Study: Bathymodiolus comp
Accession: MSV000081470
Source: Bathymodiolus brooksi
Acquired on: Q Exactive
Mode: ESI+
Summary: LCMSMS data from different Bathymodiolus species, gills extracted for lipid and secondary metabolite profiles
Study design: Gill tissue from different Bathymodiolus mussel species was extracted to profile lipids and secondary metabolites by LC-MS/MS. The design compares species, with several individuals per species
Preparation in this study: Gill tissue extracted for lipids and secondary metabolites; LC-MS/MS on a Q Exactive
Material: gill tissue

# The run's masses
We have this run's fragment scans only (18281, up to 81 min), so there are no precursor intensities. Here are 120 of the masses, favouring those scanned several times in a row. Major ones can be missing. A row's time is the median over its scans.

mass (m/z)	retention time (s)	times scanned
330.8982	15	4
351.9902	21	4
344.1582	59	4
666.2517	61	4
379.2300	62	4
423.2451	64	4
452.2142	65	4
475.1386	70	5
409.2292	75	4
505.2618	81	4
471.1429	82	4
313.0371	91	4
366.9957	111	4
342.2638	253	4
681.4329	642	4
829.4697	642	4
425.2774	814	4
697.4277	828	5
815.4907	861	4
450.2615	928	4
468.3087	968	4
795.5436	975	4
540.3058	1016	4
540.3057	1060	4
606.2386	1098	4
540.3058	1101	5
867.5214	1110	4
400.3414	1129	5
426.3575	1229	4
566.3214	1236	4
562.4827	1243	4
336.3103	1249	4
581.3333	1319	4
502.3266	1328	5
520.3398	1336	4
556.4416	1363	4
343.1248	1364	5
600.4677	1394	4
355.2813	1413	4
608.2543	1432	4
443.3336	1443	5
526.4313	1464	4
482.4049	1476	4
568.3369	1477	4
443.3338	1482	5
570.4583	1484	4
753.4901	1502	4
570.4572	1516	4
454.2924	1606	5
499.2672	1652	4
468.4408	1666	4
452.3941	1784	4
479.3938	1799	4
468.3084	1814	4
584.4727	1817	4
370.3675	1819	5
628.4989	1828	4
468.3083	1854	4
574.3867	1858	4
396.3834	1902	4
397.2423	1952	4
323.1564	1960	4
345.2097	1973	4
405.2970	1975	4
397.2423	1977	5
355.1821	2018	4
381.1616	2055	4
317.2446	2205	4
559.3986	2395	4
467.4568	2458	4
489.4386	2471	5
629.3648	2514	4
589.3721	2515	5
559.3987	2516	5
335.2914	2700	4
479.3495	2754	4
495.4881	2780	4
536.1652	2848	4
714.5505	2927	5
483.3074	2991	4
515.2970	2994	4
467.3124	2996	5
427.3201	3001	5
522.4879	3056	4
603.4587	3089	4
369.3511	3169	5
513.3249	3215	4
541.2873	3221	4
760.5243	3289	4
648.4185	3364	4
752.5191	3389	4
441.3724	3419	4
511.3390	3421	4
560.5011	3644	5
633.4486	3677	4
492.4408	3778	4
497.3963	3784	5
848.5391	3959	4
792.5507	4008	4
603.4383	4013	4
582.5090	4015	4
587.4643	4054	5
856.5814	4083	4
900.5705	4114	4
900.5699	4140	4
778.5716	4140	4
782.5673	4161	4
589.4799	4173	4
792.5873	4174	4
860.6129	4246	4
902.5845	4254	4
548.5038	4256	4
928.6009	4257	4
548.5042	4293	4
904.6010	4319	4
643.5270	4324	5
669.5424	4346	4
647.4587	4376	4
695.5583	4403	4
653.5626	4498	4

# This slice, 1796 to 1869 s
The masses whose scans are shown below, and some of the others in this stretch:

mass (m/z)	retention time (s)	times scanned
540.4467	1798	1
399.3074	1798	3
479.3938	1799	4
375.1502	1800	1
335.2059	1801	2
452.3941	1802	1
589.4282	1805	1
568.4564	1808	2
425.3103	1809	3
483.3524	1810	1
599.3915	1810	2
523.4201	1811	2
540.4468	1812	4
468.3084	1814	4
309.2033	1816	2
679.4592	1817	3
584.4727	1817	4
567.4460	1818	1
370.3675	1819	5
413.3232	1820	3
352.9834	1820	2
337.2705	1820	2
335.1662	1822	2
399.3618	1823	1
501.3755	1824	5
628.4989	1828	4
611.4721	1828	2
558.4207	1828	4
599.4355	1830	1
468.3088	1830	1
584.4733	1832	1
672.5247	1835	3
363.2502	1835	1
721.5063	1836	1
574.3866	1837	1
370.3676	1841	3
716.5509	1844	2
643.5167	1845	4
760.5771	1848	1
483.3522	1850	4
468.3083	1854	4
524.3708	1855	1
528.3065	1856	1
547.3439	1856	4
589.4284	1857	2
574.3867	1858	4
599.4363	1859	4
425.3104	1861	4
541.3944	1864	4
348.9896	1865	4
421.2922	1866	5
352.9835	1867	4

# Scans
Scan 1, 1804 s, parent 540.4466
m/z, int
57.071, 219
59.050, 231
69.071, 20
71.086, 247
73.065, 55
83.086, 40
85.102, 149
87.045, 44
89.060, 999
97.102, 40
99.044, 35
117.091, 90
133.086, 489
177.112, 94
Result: [M+NH4]+ of C28H58O8; a weak lead is CCCCCCCCCCCCCCOCCOCCOCCOCCOCCOCCOCCO or something close to it. Confidence 0.52. Likely class: Organooxygen compounds.
Peaks:
  m/z 57.071 C4H9+
  m/z 59.050 C3H7O+
  m/z 71.086 C5H11+
  m/z 73.065 C4H9O+
  m/z 83.086 C6H11+
  m/z 85.102 C6H13+
  m/z 87.045 C4H7O2+
  m/z 117.091 C6H13O2+
Candidates for C28H58O8 [M+NH4]+, with the chance of each:
  0.29 CCCCCCCCCCCCCCOCCOCCOCCOCCOCCOCCOCCO
  0.17 CCCCCCCCCCCCOCC(C)OCC(C)OCCOCCOCCOCCOCCO
  0.10 CCCCCCCCCCCCCOCC(C)OCCOCCOCCOCCOCCOCCO
  0.44 not listed

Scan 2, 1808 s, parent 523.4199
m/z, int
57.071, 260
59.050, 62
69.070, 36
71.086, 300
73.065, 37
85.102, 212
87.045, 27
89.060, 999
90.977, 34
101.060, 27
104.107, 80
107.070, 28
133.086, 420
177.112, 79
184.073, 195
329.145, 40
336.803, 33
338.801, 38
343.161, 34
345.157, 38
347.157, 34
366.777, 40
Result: Appears at about the same time as scan 1, and the two masses fit one molecule, C28H58O8, as [M+NH4]+ there and [M+H]+ here. [M+H]+ of C28H58O8; a weak lead is CCCCCCCCCCCCCCOCCOCCOCCOCCOCCOCCOCCO or something close to it. Confidence 0.64.
Peaks:
  m/z 57.071 C4H9+
  m/z 59.050 C3H7O+
  m/z 71.086 C5H11+
  m/z 85.102 C6H13+

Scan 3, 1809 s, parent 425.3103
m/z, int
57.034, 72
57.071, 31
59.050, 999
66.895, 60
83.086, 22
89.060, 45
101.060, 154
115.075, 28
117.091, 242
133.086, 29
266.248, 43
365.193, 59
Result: [M+H]+ of C21H44O8, probably PPG (7), CC(O)COC(C)COC(C)COC(C)COC(C)COC(C)COC(C)CO. Confidence 0.71. Likely class: Organooxygen compounds.
Peaks:
  m/z 57.034 C3H5O+
  m/z 59.050 C3H7O+
  m/z 89.060 C4H9O2+ (piece *COC(C)CO)
  m/z 101.060 C5H9O2+
  m/z 117.091 C6H13O2+
Candidates for C21H44O8 [M+H]+, with the chance of each:
  0.71 PPG (7), CC(O)COC(C)COC(C)COC(C)COC(C)COC(C)COC(C)CO
  0.29 not listed

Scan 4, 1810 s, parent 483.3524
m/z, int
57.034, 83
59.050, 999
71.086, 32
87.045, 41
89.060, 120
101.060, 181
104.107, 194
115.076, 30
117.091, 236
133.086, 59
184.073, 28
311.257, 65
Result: [M+H]+ of C24H50O9; a weak lead is CC(O)COC(C)COC(C)COC(C)COCC(C)OCC(C)OCC(C)OCC(C)O or something close to it. Confidence 0.50. Likely class: Organooxygen compounds.
Peaks:
  m/z 57.034 C3H5O+
  m/z 59.050 C3H7O+
  m/z 87.045 C4H7O2+
  m/z 89.060 C4H9O2+
  m/z 101.060 C5H9O2+
  m/z 117.091 C6H13O2+
  m/z 133.086 C6H13O3+

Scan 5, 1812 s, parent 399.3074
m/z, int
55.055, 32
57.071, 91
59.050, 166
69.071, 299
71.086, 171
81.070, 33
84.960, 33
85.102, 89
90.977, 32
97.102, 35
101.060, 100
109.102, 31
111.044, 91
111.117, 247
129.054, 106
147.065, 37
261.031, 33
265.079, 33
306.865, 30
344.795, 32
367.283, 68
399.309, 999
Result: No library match. No confident formula. Neutral losses: CH4O to 367.283. Small ions: 111.117 C8H15+, 111.044 C6H7O2+, 109.102 C8H13+, 101.060 C5H9O2+, 97.102 C7H13+, 85.102 C6H13+, 81.070 C6H9+, 71.086 C5H11+, 69.071 C5H9+, 55.055 C4H7+.

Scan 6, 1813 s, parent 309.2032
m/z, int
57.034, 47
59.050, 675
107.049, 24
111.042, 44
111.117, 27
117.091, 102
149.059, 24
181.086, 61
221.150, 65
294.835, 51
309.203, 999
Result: Tentatively 2,2,4-Trimethyl-1,3-pentadienol diisobutyrate, CC(C)C(=O)OCC(C)(C)C(OC(=O)C(C)C)C(C)C (C16H30O4, [M+Na]+). Confidence 0.52.
Peaks:
  m/z 57.034 C3H5O+
  m/z 59.050 C3H7O+
  m/z 111.042 C4H8NaO2+ (C12H22O2 lost)
  m/z 111.117 C8H15+ (C8H15NaO4 lost)
  m/z 117.091 C6H13O2+ (C10H17NaO2 lost)
  m/z 309.203 C16H30NaO4+ (precursor)
Candidates for C16H30O4 [M+Na]+, with the chance of each:
  0.52 2,2,4-Trimethyl-1,3-pentadienol diisobutyrate, CC(C)C(=O)OCC(C)(C)C(OC(=O)C(C)C)C(C)C
  0.48 not listed

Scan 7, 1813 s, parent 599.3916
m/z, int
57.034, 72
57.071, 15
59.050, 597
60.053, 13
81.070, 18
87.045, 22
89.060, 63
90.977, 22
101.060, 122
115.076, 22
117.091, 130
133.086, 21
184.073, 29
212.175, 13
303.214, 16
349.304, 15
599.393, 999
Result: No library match. No confident formula. Small ions: 117.091 C6H13O2+, 101.060 C5H9O2+, 89.060 C4H9O2+, 57.034 C3H5O+.

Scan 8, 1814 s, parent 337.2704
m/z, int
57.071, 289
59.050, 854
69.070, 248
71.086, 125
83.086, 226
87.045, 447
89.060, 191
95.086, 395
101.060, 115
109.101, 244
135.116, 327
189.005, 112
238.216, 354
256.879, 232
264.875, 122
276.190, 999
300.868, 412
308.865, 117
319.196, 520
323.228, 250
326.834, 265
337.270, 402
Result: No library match. No confident formula. Small ions: 109.101 C8H13+, 101.060 C5H9O2+, 95.086 C7H11+, 89.060 C4H9O2+, 87.045 C4H7O2+, 83.086 C6H11+, 71.086 C5H11+, 69.070 C5H9+, 57.071 C4H9+.

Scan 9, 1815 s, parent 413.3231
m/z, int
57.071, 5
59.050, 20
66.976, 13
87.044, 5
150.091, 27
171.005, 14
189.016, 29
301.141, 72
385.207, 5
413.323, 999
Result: Tentative composition C22H46NaO5+. Another ion of the same compound would help confirm this.

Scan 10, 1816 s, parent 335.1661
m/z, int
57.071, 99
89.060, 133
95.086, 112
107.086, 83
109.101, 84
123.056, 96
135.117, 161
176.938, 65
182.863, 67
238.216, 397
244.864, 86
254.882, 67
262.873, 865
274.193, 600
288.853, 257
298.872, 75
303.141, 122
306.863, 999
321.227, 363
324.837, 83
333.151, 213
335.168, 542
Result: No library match. No confident formula. Neutral losses: CH4O to 303.141. Small ions: 135.117 C10H15+, 123.056 C6H7N2O+, 109.101 C8H13+, 107.086 C8H11+, 95.086 C7H11+, 89.060 C4H9O2+.

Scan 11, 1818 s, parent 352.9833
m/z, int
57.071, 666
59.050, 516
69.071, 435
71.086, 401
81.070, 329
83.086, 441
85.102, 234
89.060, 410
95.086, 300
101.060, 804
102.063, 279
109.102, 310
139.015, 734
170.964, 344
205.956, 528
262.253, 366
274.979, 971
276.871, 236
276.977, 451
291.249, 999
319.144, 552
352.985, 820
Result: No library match. No confident formula. Small ions: 109.102 C8H13+, 101.060 C5H9O2+, 95.086 C7H11+, 89.060 C4H9O2+, 85.102 C6H13+, 83.086 C6H11+, 81.070 C6H9+, 71.086 C5H11+, 69.071 C5H9+.

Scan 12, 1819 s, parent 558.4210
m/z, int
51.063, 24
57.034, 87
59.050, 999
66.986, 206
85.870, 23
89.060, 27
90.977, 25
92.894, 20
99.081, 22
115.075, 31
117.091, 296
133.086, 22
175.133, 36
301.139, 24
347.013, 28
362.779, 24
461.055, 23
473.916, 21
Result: Tentatively PPG (9), CC(O)COC(C)COC(C)COC(C)COC(C)COC(C)COC(C)COC(C)COC(C)CO (C27H56O10, [M+NH4]+). Confidence 0.57. Likely class: Organooxygen compounds.
Peaks:
  m/z 57.034 C3H5O+
  m/z 59.050 C3H7O+
  m/z 117.091 C6H13O2+
Candidates for C27H56O10 [M+NH4]+, with the chance of each:
  0.57 PPG (9), CC(O)COC(C)COC(C)COC(C)COC(C)COC(C)COC(C)COC(C)COC(C)CO
  0.43 not listed

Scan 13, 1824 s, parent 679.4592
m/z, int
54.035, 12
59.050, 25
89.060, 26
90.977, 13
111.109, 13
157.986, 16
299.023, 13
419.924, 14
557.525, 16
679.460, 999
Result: Composition C33H68NaO12+; not identified further. Another ion of the same compound would help confirm this.

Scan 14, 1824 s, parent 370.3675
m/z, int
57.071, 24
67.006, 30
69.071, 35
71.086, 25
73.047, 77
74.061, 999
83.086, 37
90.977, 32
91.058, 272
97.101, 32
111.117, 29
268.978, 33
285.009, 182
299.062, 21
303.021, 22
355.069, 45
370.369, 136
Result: Ion C23H48NO2+, likely [M+H]+ of C23H47NO2; structure open. Confidence 0.81.
Peaks:
  m/z 74.061 C3H8NO+
  m/z 370.369 C23H48NO2+ (precursor)
Candidates for C23H47NO2 [M+H]+, with the chance of each:
  0.12 1-hydroxy-2,2,6,6-tetramethyl-4-tetradecoxypiperidine, CCCCCCCCCCCCCCOC1CC(C)(C)N(O)C(C)(C)C1
  0.88 not listed

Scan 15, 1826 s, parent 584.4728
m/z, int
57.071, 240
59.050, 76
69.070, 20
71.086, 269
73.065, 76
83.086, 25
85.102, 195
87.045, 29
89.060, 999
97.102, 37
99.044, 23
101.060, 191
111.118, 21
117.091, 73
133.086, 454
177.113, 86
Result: [M+NH4]+ of C30H62O9; a weak lead is CCCCCCCCCCCCCCOCCOCCOCCOCCOCCOCCOCCOCCO or something close to it. Confidence 0.60. Likely class: Organooxygen compounds.
Peaks:
  m/z 57.071 C4H9+
  m/z 59.050 C3H7O+
  m/z 71.086 C5H11+
  m/z 73.065 C4H9O+
  m/z 85.102 C6H13+
  m/z 89.060 C4H9O2+
  m/z 101.060 C5H9O2+
  m/z 117.091 C6H13O2+
  m/z 133.086 C6H13O3+
  m/z 177.113 C8H17O4+

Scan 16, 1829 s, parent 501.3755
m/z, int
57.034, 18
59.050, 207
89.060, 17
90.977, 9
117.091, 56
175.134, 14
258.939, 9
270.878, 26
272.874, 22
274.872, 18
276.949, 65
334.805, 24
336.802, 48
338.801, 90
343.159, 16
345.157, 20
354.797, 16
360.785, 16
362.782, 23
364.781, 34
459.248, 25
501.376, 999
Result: Tentative composition C26H54NaO7+. Another ion of the same compound would help confirm this.

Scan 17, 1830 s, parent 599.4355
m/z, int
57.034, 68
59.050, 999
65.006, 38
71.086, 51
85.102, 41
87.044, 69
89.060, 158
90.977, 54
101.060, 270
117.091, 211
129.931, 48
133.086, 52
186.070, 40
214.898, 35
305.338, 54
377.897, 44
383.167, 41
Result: [M+H]+ of C30H62O11; a weak lead is CC(O)COC(C)COC(C)COC(C)COC(C)COCC(C)OCC(C)OCC(C)OCC(C)OCC(C)O or something close to it. Confidence 0.52. Likely class: Organooxygen compounds.
Peaks:
  m/z 57.034 C3H5O+
  m/z 59.050 C3H7O+
  m/z 71.086 C5H11+
  m/z 85.102 C6H13+
  m/z 87.044 C4H7O2+
  m/z 89.060 C4H9O2+
  m/z 101.060 C5H9O2+
  m/z 117.091 C6H13O2+
  m/z 133.086 C6H13O3+

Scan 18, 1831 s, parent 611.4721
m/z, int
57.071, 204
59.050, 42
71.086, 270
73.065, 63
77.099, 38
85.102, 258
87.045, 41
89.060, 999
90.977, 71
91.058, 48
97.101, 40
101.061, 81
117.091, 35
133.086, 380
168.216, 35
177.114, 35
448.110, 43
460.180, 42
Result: [M+H]+ of C32H66O10; a weak lead is CCCCCCCCCCCCCCOCCOCCOCCOCCOCCOCCOCCOCCOCCO or something close to it. Confidence 0.55. Likely class: Organooxygen compounds.
Peaks:
  m/z 57.071 C4H9+
  m/z 59.050 C3H7O+
  m/z 71.086 C5H11+
  m/z 73.065 C4H9O+
  m/z 85.102 C6H13+
  m/z 87.045 C4H7O2+
  m/z 89.060 C4H9O2+
  m/z 97.101 C7H13+
  m/z 101.061 C5H9O2+
  m/z 133.086 C6H13O3+

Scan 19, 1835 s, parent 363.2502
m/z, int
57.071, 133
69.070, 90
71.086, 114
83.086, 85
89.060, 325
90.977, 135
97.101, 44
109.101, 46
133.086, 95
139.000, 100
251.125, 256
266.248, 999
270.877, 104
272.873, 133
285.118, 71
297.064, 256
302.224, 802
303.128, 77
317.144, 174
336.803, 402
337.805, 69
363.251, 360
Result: Ion C20H36NaO4+, likely [M+Na]+ of C20H36O4; structure open.

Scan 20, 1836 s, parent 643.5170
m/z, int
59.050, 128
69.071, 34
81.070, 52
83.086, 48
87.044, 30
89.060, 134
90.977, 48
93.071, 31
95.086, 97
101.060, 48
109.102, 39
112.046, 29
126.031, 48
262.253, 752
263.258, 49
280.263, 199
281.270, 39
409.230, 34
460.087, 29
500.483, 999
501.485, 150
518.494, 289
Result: [M+H]+ of C36H71N2O5P; a weak lead is CCCCCCCCCC=CCCC=CC(O)C(COP(=O)(O)CCN)NC(=O)CCCCCCCCCCCCCCC or something close to it. Confidence 0.52. Likely class: Sphingolipids.
Peaks:
  m/z 59.050 C3H7O+
  m/z 81.070 C6H9+
  m/z 83.086 C6H11+
  m/z 95.086 C7H11+
  m/z 101.060 C5H9O2+
  m/z 126.031 C2H9NO3P+
  m/z 500.483 C34H62NO+
  m/z 518.494 C34H64NO2+ (C2H8NO3P lost)
Candidates for C36H71N2O5P [M+H]+, with the chance of each:
  0.38 CCCCCCCCCC=CCCC=CC(O)C(COP(=O)(O)CCN)NC(=O)CCCCCCCCCCCCCCC
  0.62 not listed

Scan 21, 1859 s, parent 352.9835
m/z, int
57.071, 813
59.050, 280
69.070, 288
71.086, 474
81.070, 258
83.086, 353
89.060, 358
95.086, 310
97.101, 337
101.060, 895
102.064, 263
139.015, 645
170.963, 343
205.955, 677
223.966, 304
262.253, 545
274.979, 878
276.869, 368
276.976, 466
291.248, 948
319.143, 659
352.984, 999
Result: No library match. No confident formula. Small ions: 101.060 C5H9O2+, 97.101 C7H13+, 95.086 C7H11+, 89.060 C4H9O2+, 83.086 C6H11+, 81.070 C6H9+, 71.086 C5H11+, 69.070 C5H9+.

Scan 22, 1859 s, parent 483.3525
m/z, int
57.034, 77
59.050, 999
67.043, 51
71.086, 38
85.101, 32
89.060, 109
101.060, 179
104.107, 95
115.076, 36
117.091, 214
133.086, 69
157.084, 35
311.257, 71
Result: [M+H]+ of C24H50O9; probably PPG (8), CC(O)COC(C)COC(C)COC(C)COC(C)COC(C)COC(C)COC(C)CO or a near isomer. Confidence 0.90. Likely class: Organooxygen compounds.
Peaks:
  m/z 57.034 C3H5O+
  m/z 59.050 C3H7O+
  m/z 89.060 C4H9O2+
  m/z 101.060 C5H9O2+
  m/z 117.091 C6H13O2+
  m/z 133.086 C6H13O3+
Candidates for C24H50O9 [M+H]+, with the chance of each:
  0.22 PPG (8), CC(O)COC(C)COC(C)COC(C)COC(C)COC(C)COC(C)COC(C)CO
  0.12 CC(O)COC(C)COC(C)COC(C)COCC(C)OCC(C)OCC(C)OCC(C)O
  0.66 not listed

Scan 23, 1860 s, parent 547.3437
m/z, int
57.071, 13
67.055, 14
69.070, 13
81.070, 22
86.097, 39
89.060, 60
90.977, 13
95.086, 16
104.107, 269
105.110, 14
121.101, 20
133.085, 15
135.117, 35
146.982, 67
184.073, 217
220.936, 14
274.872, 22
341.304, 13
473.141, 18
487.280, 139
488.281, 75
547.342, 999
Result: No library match. No confident formula. Small ions: 135.117 C10H15+, 104.107 C5H14NO+, 95.086 C7H11+, 89.060 C4H9O2+, 86.097 C5H12N+, 81.070 C6H9+, 67.055 C5H7+.

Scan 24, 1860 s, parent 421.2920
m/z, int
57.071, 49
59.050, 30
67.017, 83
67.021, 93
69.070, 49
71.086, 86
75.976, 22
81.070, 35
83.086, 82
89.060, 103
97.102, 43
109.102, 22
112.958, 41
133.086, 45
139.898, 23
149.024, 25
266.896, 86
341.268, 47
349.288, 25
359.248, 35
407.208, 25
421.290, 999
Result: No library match. No confident formula. Small ions: 133.086 C6H13O3+, 109.102 C8H13+, 97.102 C7H13+, 89.060 C4H9O2+, 81.070 C6H9+, 71.086 C5H11+, 69.070 C5H9+.

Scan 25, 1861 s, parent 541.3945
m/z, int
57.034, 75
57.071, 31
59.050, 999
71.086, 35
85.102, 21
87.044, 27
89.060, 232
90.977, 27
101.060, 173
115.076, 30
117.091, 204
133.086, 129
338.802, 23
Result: Tentatively PPG (9), CC(O)COC(C)COC(C)COC(C)COC(C)COC(C)COC(C)COC(C)COC(C)CO (C27H56O10, [M+H]+). Confidence 0.50. Likely class: Organooxygen compounds.
Peaks:
  m/z 57.034 C3H5O+
  m/z 59.050 C3H7O+
  m/z 89.060 C4H9O2+
  m/z 101.060 C5H9O2+
  m/z 117.091 C6H13O2+
  m/z 133.086 C6H13O3+
Candidates for C27H56O10 [M+H]+, with the chance of each:
  0.50 PPG (9), CC(O)COC(C)COC(C)COC(C)COC(C)COC(C)COC(C)COC(C)COC(C)CO
  0.50 not listed

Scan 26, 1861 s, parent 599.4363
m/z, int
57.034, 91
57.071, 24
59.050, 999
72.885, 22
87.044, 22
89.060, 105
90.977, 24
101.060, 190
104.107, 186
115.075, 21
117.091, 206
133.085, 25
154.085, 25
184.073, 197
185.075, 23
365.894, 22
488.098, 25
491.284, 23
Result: [M+H]+ of C30H62O11; a weak lead is CC(O)COC(C)COC(C)COC(C)COC(C)COCC(C)OCC(C)OCC(C)OCC(C)OCC(C)O or something close to it. Confidence 0.52. Likely class: Organooxygen compounds.
Peaks:
  m/z 57.034 C3H5O+
  m/z 59.050 C3H7O+
  m/z 89.060 C4H9O2+
  m/z 101.060 C5H9O2+
  m/z 117.091 C6H13O2+

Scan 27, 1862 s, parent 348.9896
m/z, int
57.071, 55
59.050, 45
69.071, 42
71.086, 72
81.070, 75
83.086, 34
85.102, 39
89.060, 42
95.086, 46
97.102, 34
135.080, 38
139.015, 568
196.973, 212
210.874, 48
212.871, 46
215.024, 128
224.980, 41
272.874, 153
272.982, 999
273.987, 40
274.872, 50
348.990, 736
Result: [M+Na]+ of C9H18Cl3O4P; probably Tris(1-chloro-2-propyl)phosphate, CC(CCl)OP(=O)(OC(C)CCl)OC(C)CCl or a near isomer.

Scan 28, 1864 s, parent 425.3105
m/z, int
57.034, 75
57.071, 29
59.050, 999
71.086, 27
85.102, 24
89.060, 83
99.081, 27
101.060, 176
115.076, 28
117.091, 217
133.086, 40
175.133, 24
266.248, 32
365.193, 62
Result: [M+H]+ of C21H44O8, probably PPG (7), CC(O)COC(C)COC(C)COC(C)COC(C)COC(C)COC(C)CO. Confidence 0.71. Likely class: Organooxygen compounds.
Peaks:
  m/z 57.034 C3H5O+
  m/z 59.050 C3H7O+
  m/z 89.060 C4H9O2+ (piece *COC(C)CO)
  m/z 101.060 C5H9O2+
  m/z 117.091 C6H13O2+
Candidates for C21H44O8 [M+H]+, with the chance of each:
  0.71 PPG (7), CC(O)COC(C)COC(C)COC(C)COC(C)COC(C)COC(C)CO
  0.29 not listed

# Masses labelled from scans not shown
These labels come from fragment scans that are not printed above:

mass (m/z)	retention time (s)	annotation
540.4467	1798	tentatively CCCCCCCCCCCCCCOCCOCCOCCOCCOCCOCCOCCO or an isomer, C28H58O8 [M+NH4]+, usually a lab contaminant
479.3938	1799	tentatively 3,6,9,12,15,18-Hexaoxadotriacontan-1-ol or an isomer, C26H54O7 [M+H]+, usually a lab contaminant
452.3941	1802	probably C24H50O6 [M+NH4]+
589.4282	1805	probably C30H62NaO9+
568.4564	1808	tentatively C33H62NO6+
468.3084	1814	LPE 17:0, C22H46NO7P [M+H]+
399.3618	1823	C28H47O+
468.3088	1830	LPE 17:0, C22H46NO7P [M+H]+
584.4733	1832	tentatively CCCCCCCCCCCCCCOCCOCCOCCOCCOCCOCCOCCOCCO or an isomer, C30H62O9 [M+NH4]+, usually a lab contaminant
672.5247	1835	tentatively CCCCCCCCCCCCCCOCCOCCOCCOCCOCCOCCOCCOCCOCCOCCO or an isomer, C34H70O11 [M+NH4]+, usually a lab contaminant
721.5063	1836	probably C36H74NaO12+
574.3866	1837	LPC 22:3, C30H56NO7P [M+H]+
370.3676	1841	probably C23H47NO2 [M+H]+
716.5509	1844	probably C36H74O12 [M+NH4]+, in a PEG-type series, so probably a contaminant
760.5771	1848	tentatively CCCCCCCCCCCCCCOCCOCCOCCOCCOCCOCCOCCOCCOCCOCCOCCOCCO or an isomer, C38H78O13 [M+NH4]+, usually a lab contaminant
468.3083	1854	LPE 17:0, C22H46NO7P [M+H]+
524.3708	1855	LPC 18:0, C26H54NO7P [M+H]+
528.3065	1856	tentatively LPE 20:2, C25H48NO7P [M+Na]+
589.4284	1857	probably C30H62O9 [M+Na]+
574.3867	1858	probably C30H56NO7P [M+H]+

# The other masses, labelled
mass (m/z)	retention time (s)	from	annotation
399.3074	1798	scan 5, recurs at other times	unknown (perhaps background, or a peak's tail)
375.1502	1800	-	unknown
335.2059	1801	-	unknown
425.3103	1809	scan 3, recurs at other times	likely PPG (7), C21H44O8 [M+H]+, usually a lab contaminant (perhaps background, or a peak's tail)
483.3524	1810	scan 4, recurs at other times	tentatively CC(O)COC(C)COC(C)COC(C)COCC(C)OCC(C)OCC(C)OCC(C)O or an isomer, C24H50O9 [M+H]+ (perhaps background, or a peak's tail)
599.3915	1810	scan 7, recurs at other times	unknown (perhaps background, or a peak's tail)
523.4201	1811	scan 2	tentatively CCCCCCCCCCCCCCOCCOCCOCCOCCOCCOCCOCCO or an isomer, C28H58O8 [M+H]+, usually a lab contaminant
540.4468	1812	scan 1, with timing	probably [M+NH4]+ of the molecule that gives 523.4201 (tentatively CCCCCCCCCCCCCCOCCOCCOCCOCCOCCOCCOCCO or an isomer), usually a lab contaminant
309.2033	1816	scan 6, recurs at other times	tentatively 2,2,4-Trimethyl-1,3-pentadienol diisobutyrate, C16H30O4 [M+Na]+, usually a lab contaminant (perhaps background, or a peak's tail)
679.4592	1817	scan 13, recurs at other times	probably C33H68NaO12+ (perhaps background, or a peak's tail)
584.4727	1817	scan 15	tentatively CCCCCCCCCCCCCCOCCOCCOCCOCCOCCOCCOCCOCCO or an isomer, C30H62O9 [M+NH4]+, usually a lab contaminant
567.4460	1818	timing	probably [M+H]+ of the molecule that gives 584.4727 (tentatively CCCCCCCCCCCCCCOCCOCCOCCOCCOCCOCCOCCOCCO or an isomer), usually a lab contaminant
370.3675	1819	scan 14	probably C23H47NO2 [M+H]+
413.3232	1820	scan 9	tentatively C22H46NaO5+
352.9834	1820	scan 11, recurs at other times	unknown (perhaps background, or a peak's tail)
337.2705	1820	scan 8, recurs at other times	unknown (perhaps background, or a peak's tail)
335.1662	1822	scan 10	unknown
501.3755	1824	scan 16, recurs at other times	tentatively C26H54NaO7+ (perhaps background, or a peak's tail)
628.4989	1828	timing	probably [M+NH4]+ of the molecule that gives 611.4721 (tentatively CCCCCCCCCCCCCCOCCOCCOCCOCCOCCOCCOCCOCCOCCO or an isomer), usually a lab contaminant
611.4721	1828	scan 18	tentatively CCCCCCCCCCCCCCOCCOCCOCCOCCOCCOCCOCCOCCOCCO or an isomer, C32H66O10 [M+H]+, usually a lab contaminant
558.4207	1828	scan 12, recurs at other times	tentatively PPG (9), C27H56O10 [M+NH4]+, usually a lab contaminant (perhaps background, or a peak's tail)
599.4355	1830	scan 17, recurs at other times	tentatively CC(O)COC(C)COC(C)COC(C)COC(C)COCC(C)OCC(C)OCC(C)OCC(C)OCC(C)O or an isomer, C30H62O11 [M+H]+, usually a lab contaminant (perhaps background, or a peak's tail)
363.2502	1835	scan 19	probably C20H36O4 [M+Na]+
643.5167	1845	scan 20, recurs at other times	tentatively CCCCCCCCCC=CCCC=CC(O)C(COP(=O)(O)CCN)NC(=O)CCCCCCCCCCCCCCC or an isomer, C36H71N2O5P [M+H]+ (perhaps background, or a peak's tail)
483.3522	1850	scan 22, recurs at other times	likely PPG (8) or an isomer, C24H50O9 [M+H]+, usually a lab contaminant (perhaps background, or a peak's tail)
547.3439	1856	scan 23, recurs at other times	unknown (perhaps background, or a peak's tail)
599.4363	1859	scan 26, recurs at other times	tentatively CC(O)COC(C)COC(C)COC(C)COC(C)COCC(C)OCC(C)OCC(C)OCC(C)OCC(C)O or an isomer, C30H62O11 [M+H]+, usually a lab contaminant (perhaps background, or a peak's tail)
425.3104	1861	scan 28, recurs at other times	likely PPG (7), C21H44O8 [M+H]+, usually a lab contaminant (perhaps background, or a peak's tail)
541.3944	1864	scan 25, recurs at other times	tentatively PPG (9), C27H56O10 [M+H]+, usually a lab contaminant (perhaps background, or a peak's tail)
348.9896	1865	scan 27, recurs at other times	likely Tris(1-chloro-2-propyl)phosphate or an isomer, C9H18Cl3O4P [M+Na]+, usually a lab contaminant (perhaps background, or a peak's tail)
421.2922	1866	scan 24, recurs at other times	unknown (perhaps background, or a peak's tail)
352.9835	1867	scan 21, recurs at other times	unknown (perhaps background, or a peak's tail)

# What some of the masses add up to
- At 1811 s, 2 masses probably come from one molecule, tentatively CCCCCCCCCCCCCCOCCOCCOCCOCCOCCOCCOCCO or an isomer (C28H58O8), usually a lab contaminant: 523.4201 [M+H]+ and 540.4468 [M+NH4]+.
- At 1817 s, 2 masses probably come from one molecule, tentatively CCCCCCCCCCCCCCOCCOCCOCCOCCOCCOCCOCCOCCO or an isomer (C30H62O9), usually a lab contaminant: 584.4727 [M+NH4]+ and 567.4460 [M+H]+.
- At 1828 s, 2 masses probably come from one molecule, tentatively CCCCCCCCCCCCCCOCCOCCOCCOCCOCCOCCOCCOCCOCCO or an isomer (C32H66O10), usually a lab contaminant: 611.4721 [M+H]+ and 628.4989 [M+NH4]+.